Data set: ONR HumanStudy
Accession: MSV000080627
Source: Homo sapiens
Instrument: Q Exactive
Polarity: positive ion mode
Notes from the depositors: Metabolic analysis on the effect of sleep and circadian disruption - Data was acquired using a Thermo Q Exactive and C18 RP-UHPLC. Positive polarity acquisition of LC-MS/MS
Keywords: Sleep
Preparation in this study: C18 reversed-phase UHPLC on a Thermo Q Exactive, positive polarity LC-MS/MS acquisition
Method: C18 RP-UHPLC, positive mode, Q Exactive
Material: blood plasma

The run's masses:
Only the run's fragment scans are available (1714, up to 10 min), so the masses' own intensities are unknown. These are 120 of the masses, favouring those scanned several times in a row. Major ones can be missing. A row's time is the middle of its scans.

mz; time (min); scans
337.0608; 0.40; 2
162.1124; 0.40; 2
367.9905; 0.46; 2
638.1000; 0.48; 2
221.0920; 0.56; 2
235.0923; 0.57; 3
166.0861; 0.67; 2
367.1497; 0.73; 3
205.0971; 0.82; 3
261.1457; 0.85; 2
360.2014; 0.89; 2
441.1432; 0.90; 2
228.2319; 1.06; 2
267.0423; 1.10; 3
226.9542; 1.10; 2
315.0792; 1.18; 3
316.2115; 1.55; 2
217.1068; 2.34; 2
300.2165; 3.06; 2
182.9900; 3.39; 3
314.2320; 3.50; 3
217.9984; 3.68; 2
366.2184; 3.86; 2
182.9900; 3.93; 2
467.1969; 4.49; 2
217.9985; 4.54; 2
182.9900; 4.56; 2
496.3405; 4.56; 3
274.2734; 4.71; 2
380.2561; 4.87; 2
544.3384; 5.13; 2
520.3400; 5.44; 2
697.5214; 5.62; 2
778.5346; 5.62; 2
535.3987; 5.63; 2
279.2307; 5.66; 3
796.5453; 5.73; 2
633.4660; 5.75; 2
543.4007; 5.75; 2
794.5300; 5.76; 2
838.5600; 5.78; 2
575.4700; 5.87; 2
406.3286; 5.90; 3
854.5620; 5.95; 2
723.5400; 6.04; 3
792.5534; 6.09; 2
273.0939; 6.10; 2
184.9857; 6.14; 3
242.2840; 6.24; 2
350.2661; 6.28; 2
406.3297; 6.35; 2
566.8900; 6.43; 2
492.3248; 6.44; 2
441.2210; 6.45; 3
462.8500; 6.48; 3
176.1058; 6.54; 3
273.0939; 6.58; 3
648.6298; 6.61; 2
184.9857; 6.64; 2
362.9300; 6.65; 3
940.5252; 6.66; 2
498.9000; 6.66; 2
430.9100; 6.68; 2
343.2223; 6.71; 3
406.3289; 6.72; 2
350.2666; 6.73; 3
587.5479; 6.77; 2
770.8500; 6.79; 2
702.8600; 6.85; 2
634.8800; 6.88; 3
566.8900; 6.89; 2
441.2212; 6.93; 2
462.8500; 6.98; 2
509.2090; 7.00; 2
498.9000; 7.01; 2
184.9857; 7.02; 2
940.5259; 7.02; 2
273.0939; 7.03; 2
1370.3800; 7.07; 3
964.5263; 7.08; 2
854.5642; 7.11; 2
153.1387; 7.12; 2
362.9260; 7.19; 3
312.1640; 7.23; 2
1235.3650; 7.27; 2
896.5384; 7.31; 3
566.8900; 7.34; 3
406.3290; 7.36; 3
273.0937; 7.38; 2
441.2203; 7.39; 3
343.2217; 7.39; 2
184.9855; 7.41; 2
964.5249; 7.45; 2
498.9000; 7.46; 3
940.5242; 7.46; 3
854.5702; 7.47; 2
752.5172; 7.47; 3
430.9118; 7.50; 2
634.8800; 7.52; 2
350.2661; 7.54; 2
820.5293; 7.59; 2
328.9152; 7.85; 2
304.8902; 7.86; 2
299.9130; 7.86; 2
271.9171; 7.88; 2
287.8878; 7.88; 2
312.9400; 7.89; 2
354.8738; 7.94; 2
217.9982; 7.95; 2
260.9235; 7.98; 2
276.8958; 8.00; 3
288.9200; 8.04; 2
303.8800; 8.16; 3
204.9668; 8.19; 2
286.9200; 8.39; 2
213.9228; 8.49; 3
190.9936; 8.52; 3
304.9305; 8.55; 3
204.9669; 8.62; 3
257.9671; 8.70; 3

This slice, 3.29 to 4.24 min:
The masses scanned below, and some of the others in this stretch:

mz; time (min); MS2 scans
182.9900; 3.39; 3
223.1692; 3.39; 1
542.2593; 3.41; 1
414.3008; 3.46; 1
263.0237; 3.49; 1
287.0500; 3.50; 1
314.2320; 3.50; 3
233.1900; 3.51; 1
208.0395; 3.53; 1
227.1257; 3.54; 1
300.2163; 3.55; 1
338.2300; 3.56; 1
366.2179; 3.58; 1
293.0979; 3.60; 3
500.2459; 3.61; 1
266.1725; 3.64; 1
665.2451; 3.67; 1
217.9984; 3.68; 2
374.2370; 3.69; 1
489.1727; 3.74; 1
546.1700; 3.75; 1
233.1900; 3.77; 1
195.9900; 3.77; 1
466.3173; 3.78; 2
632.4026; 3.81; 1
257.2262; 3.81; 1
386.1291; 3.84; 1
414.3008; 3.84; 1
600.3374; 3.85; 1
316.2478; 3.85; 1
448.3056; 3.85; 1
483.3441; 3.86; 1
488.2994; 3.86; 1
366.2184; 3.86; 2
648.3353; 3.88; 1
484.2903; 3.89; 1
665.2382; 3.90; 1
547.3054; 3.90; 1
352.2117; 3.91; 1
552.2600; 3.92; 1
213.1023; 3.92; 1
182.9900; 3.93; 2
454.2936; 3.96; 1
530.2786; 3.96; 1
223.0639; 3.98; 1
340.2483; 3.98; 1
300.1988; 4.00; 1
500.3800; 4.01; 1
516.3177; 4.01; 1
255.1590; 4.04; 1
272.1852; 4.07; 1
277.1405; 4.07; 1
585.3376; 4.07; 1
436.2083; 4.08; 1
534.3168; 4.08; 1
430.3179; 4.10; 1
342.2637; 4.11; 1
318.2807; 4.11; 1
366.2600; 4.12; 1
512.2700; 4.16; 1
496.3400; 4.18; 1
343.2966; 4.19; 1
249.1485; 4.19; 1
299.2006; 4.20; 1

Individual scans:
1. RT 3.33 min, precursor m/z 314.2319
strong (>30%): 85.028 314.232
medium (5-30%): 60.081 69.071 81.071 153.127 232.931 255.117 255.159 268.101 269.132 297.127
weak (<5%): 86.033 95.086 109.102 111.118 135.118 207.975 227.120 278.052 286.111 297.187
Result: acylcarnitine; CAR 10:1; C17H31NO4; [M+H]+.
Assigned peaks: 60.081 C3H10N+; 69.071 C5H9+; 81.071 C6H9+; 85.028 C4H5O2+; 109.102 C8H13+; 153.127 C10H17O+ (C7H15NO3 lost); 255.159 C14H23O4+ (C3H9N lost); 314.232 precursor

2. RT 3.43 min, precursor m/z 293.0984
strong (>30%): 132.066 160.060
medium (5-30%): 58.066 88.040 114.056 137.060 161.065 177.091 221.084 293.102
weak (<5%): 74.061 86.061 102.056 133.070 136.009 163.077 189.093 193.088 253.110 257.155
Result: Tentatively EDTA, O=C(O)CN(CCN(CC(=O)O)CC(=O)O)CC(=O)O (C10H16N2O8, [M+H]+). (p = 0.63).
Assigned peaks: 58.066 C3H8N+; 88.040 C3H6NO2+; 132.066 C5H10NO3+ (C5H7NO5 lost); 137.060 C8H9O2+ (C2H8N2O6 lost); 160.060 C6H10NO4+ (C4H7NO4 lost)
Chance of each structure for C10H16N2O8 [M+H]+: EDTA, O=C(O)CN(CCN(CC(=O)O)CC(=O)O)CC(=O)O 0.63; C=COON(CCN(CC(=O)O)CC(=O)O)OOC=C 0.06; O=CC(O)N(CCN(CC(=O)O)CC(=O)O)CC(=O)O 0.06; other 0.25

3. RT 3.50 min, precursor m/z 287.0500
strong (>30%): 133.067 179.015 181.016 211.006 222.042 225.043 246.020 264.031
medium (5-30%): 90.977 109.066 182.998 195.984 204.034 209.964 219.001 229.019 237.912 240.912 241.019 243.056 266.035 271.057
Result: Likely iron adduct ion: FeC13H15N2O2+. (p = 0.63)

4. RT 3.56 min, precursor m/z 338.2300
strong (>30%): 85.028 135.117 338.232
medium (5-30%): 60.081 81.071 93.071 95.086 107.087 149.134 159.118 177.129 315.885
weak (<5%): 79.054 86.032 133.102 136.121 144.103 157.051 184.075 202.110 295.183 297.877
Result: A weak lead: CAR 12:3, C19H31NO4, [M+H]+. (p = 0.54).
Assigned peaks: 60.081 C3H10N+; 81.071 C6H9+; 85.028 C4H5O2+; 93.071 C7H9+; 95.086 C7H11+; 107.087 C8H11+; 135.117 C10H15+; 338.232 precursor

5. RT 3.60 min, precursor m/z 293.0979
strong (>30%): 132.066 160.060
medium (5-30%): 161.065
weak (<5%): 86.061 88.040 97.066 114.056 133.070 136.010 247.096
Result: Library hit: EDTA; C10H16N2O8; [M+H]+; O=C(O)CN(CCN(CC(=O)O)CC(=O)O)CC(=O)O.
Assigned peaks: 86.061 C4H8NO+; 88.040 C3H6NO2+; 114.056 C5H8NO2+ (C5H9NO6 lost); 132.066 C5H10NO3+ (C5H7NO5 lost); 160.060 C6H10NO4+ (C4H7NO4 lost)

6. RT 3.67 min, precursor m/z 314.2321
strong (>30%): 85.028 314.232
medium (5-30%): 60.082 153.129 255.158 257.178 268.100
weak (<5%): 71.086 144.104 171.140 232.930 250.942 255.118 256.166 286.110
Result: acylcarnitine; CAR 10:1; C17H31NO4; [M+H]+.
Assigned peaks: 60.082 C3H10N+; 85.028 C4H5O2+; 255.158 C14H23O4+ (C3H9N lost); 314.232 precursor

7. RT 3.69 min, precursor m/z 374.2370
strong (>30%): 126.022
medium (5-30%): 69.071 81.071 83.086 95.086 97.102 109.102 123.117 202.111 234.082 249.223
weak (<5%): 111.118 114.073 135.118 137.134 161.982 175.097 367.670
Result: Small ions: 123.117 C9H15+, 109.102 C8H13+, 97.102 C7H13+, 95.086 C7H11+, 83.086 C6H11+, 81.071 C6H9+, 69.071 C5H9+.

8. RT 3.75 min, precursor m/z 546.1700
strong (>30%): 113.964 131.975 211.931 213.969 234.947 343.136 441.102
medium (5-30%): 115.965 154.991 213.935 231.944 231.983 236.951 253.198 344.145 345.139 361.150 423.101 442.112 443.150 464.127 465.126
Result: Not annotated.

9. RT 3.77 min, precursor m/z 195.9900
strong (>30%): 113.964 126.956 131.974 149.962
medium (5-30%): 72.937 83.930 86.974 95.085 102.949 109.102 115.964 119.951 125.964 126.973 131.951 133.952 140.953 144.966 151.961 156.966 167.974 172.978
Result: Reads as inorganic or metal-containing ion. (p = 0.80)

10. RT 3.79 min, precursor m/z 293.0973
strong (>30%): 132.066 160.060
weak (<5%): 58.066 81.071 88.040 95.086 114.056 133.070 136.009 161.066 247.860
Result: Level 2: EDTA | C10H16N2O8 | [M+H]+ | O=C(O)CN(CCN(CC(=O)O)CC(=O)O)CC(=O)O.
Assigned peaks: 88.040 C3H6NO2+; 114.056 C5H8NO2+ (C5H9NO6 lost); 132.066 C5H10NO3+ (C5H7NO5 lost); 160.060 C6H10NO4+ (C4H7NO4 lost)

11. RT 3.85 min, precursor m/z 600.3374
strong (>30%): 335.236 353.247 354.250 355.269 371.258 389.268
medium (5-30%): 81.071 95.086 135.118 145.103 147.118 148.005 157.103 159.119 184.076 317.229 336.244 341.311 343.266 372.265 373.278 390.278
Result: Ion formula C30H50NO11+; adduct and structure open. (p = 0.93).
Assigned peaks: 81.071 C6H9+; 95.086 C7H11+; 135.118 C10H15+; 147.118 C11H15+; 184.076 C12H10NO+; 343.266 C23H35O2+; 371.258 C24H35O3+; 389.268 C24H37O4+; 390.278 C27H36NO+

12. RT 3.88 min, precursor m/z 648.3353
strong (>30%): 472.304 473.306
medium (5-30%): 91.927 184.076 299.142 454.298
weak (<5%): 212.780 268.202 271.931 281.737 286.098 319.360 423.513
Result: Likely formula C32H51NO11 ([M+Na]+, ion C32H51NNaO11+). (p = 0.93). Class: Steroids and steroid derivatives.
Assigned peaks: 184.076 C12H10NO+; 268.202 C17H27NNa+; 472.304 C26H43NNaO5+ (C6H8O6 lost)
Chance of each structure for C32H51NO11 [M+Na]+: Glycochenodeoxycholic acid 3-glucuronide, CC(CCC(=O)NCC(=O)O)C1CCC2C3C(O)CC4CC(OC5OC(C(=O)O)C(O)C(O)C5O)CCC4(C)C3CCC12C 0.14; CC(CCC(=O)NCC(=O)O)C1CCC2C3CCC4CC(OC5OC(C(=O)O)C(O)C(O)C5O)CCC4(C)C3CC(O)C12C (in silico) 0.10; other 0.76

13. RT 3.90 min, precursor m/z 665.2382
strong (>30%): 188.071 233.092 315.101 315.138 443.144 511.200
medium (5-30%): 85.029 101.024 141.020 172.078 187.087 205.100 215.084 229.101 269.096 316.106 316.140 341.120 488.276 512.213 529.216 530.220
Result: Small ions: 85.029 C4H5O2+.

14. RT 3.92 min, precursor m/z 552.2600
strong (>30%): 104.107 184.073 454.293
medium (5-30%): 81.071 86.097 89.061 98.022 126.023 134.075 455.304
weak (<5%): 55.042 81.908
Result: Small ions: 104.107 C5H14NO+, 89.061 C4H9O2+, 86.097 C5H12N+, 81.071 C6H9+. Possible markers: 104.107 (choline).

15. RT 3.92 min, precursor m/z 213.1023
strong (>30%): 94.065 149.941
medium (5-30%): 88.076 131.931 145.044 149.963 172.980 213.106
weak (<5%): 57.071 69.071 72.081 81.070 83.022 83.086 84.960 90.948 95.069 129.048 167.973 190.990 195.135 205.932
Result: C13H12N2O, seen as [M+H]+; assigned to 1,3-Diphenylurea, O=C(Nc1ccccc1)Nc1ccccc1.

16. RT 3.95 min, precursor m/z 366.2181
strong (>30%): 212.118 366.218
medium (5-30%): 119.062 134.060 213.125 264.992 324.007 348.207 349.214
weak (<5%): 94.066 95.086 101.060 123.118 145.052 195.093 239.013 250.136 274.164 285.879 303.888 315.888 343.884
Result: Ion formula C22H28N3O2+; adduct and structure open. (p = 0.92).
Assigned peaks: 119.062 C7H7N2+; 134.060 C8H8NO+; 212.118 C13H14N3+ (C9H14O2 lost); 348.207 C22H26N3O+ (H2O lost); 366.218 precursor

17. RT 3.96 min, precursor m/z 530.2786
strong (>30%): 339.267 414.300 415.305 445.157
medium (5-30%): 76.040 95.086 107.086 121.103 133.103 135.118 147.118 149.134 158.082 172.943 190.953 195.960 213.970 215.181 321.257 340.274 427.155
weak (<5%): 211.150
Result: [M+H]+ of C26H43NO8S; probably glycodeoxycholic acid 3-sulfate, CC(CCC(=O)NCC(=O)O)C1CCC2C3CCC4CC(OS(=O)(=O)O)CCC4(C)C3CC(O)C12C or a near isomer. (p = 0.76). Class: Steroids and steroid derivatives.
Assigned peaks: 76.040 C2H6NO2+; 95.086 C7H11+; 107.086 C8H11+; 135.118 C10H15+; 147.118 C11H15+; 158.082 C7H12NO3+; 211.150 C13H23S+; 215.181 C13H27S+; 321.257 C24H33+; 339.267 C24H35O+; 414.300 C23H44NO3S+ (C3O5 lost)
Chance of each structure for C26H43NO8S [M+H]+: glycodeoxycholic acid 3-sulfate, CC(CCC(=O)NCC(=O)O)C1CCC2C3CCC4CC(OS(=O)(=O)O)CCC4(C)C3CC(O)C12C 0.39; CC(CCC(=O)NCC(=O)O)C1CCC2C3C(O)CC4CC(OS(=O)(=O)O)CCC4(C)C3CCC12C 0.14; other 0.47

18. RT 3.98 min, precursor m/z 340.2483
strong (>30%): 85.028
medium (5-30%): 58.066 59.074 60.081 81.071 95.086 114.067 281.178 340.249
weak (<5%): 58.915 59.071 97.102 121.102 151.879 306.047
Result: Level 3: CAR 12:2 | C19H33NO4 | [M+H]+.
Assigned peaks: 58.066 C3H8N+; 60.081 C3H10N+; 81.071 C6H9+; 85.028 C4H5O2+; 95.086 C7H11+; 340.249 precursor

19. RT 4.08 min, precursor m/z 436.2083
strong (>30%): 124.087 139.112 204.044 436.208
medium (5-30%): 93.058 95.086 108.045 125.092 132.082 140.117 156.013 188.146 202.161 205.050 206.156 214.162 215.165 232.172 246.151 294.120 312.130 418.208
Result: Small ions: 108.045 C6H6NO+, 95.086 C7H11+.

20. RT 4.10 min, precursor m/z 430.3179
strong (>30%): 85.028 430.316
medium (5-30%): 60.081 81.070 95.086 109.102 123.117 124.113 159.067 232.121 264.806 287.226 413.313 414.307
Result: Fragments are those of a acylcarnitine. Mass fits CAR 16:1;O2, C23H43NO6, as [M+H]+. The places of the oxygens and of any double bond are not determined.
Assigned peaks: 60.081 C3H10N+; 81.070 C6H9+; 85.028 C4H5O2+; 95.086 C7H11+; 109.102 C8H13+; 123.117 C9H15+; 124.113 C8H14N+; 430.316 precursor

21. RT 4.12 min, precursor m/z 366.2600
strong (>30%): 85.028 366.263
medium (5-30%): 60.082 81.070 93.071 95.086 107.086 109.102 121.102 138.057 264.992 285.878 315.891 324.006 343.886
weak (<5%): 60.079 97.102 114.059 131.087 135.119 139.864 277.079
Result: A weak lead: CAR 14:3, C21H35NO4, [M+H]+. (p = 0.55).
Assigned peaks: 60.082 C3H10N+; 81.070 C6H9+; 85.028 C4H5O2+; 93.071 C7H9+; 95.086 C7H11+; 97.102 C7H13+; 107.086 C8H11+; 109.102 C8H13+; 121.102 C9H13+; 366.263 precursor

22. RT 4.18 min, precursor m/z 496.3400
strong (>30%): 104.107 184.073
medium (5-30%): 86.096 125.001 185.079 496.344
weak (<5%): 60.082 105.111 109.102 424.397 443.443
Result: LPC 16:0, C24H50NO7P, [M+H]+; lysophosphatidylcholine by its class-specific fragments. The spectrum gives chain length, not branching or attachment site.
Assigned peaks: 86.096 C5H12N+; 104.107 C5H14NO+; 125.001 C2H6O4P+; 184.073 C5H15NO4P+; 496.344 precursor

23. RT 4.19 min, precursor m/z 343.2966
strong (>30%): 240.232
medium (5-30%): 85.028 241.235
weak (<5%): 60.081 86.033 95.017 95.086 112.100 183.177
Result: Ion formula C19H39N2O3+; adduct and structure open. (p = 1.00).
Assigned peaks: 85.028 C4H5O2+; 240.232 C15H30NO+ (C4H9NO2 lost)

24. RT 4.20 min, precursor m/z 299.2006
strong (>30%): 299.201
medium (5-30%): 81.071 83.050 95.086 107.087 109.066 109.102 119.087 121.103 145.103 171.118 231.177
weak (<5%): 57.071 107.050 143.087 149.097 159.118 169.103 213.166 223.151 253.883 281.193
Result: Ion formula C20H27O2+; adduct and structure open. A better scan would help confirm this. (p = 0.97).
Assigned peaks: 57.071 C4H9+; 81.071 C6H9+; 83.050 C5H7O+; 95.086 C7H11+; 107.050 C7H7O+ (C13H20O lost); 109.066 C7H9O+ (C13H18O lost); 109.102 C8H13+ (C12H14O2 lost); 159.118 C12H15+ (C8H12O2 lost); 171.118 C13H15+ (C7H12O2 lost); 299.201 precursor

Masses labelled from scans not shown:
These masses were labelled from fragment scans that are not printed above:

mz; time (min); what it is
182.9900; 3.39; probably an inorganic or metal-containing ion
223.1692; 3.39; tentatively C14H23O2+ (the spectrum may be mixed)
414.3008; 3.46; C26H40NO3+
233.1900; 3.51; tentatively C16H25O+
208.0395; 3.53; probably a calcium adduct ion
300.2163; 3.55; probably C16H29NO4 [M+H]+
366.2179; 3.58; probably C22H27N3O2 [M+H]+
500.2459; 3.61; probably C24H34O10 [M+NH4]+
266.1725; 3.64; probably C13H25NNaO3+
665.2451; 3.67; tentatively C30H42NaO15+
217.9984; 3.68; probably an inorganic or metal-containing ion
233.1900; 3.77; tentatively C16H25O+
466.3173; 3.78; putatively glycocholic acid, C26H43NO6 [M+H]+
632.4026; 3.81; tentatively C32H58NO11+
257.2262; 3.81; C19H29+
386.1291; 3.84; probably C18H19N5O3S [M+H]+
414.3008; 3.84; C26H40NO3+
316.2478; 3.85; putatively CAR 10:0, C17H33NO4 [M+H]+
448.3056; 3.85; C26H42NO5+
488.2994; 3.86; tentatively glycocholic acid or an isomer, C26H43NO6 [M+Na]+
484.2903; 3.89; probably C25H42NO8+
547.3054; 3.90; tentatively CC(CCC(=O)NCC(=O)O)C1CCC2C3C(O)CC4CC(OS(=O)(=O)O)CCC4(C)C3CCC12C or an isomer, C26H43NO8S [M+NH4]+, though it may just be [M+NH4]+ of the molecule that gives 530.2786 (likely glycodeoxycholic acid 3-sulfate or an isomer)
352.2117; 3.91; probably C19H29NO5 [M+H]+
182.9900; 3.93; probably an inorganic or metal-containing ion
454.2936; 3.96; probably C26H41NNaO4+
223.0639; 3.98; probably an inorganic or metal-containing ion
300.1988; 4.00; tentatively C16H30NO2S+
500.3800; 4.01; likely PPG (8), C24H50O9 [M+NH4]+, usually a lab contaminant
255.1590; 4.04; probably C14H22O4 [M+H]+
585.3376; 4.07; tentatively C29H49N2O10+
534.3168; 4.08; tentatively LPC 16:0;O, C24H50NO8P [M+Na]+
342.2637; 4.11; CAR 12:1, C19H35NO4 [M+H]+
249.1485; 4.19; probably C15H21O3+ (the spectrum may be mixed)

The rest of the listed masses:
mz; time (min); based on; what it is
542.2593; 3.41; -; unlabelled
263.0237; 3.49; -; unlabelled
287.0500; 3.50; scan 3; probably an iron adduct ion
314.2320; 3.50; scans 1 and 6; CAR 10:1, C17H31NO4 [M+H]+
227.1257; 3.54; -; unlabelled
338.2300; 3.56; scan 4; tentatively CAR 12:3, C19H31NO4 [M+H]+
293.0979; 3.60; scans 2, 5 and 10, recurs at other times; putatively EDTA, C10H16N2O8 [M+H]+, usually a lab contaminant (perhaps background, or a peak's tail)
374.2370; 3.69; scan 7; unlabelled
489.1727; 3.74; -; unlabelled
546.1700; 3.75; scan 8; unlabelled
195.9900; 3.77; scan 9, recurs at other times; probably an inorganic or metal-containing ion (perhaps background, or a peak's tail)
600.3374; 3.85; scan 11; C30H50NO11+
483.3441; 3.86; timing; probably [M+NH4]+ of the molecule that gives 466.3173 (putatively glycocholic acid)
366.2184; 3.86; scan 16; C22H28N3O2+
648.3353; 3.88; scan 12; probably C32H51NO11 [M+Na]+
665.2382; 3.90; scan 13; unlabelled
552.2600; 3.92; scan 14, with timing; probably [M+Na]+ of the molecule that gives 530.2786 (likely glycodeoxycholic acid 3-sulfate or an isomer)
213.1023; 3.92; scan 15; likely 1,3-Diphenylurea, C13H12N2O [M+H]+, usually a lab contaminant
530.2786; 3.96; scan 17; likely glycodeoxycholic acid 3-sulfate or an isomer, C26H43NO8S [M+H]+
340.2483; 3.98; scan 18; CAR 12:2, C19H33NO4 [M+H]+
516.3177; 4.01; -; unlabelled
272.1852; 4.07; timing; probably [M+NH4]+ of the molecule that gives 255.1590 (C14H22O4)
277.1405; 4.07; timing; probably [M+Na]+ of the molecule that gives 255.1590 (C14H22O4)
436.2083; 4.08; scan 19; unlabelled
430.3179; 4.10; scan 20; CAR 16:1;O2, C23H43NO6 [M+H]+
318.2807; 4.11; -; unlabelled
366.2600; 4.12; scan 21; tentatively CAR 14:3, C21H35NO4 [M+H]+
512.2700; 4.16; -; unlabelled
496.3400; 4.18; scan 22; LPC 16:0, C24H50NO7P [M+H]+
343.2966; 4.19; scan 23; C19H39N2O3+
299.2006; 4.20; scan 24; probably C20H27O2+

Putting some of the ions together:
- At 3.78 min, 2 masses probably come from one molecule, putatively glycocholic acid (C26H43NO6): 466.3173 [M+H]+ and 483.3441 [M+NH4]+.
- At 3.96 min, 2 masses probably come from one molecule, likely glycodeoxycholic acid 3-sulfate or an isomer (C26H43NO8S): 530.2786 [M+H]+ and 552.2600 [M+Na]+.
- At 4.04 min, 3 masses probably come from one molecule, C14H22O4: 255.1590 [M+H]+, 277.1405 [M+Na]+ and 272.1852 [M+NH4]+.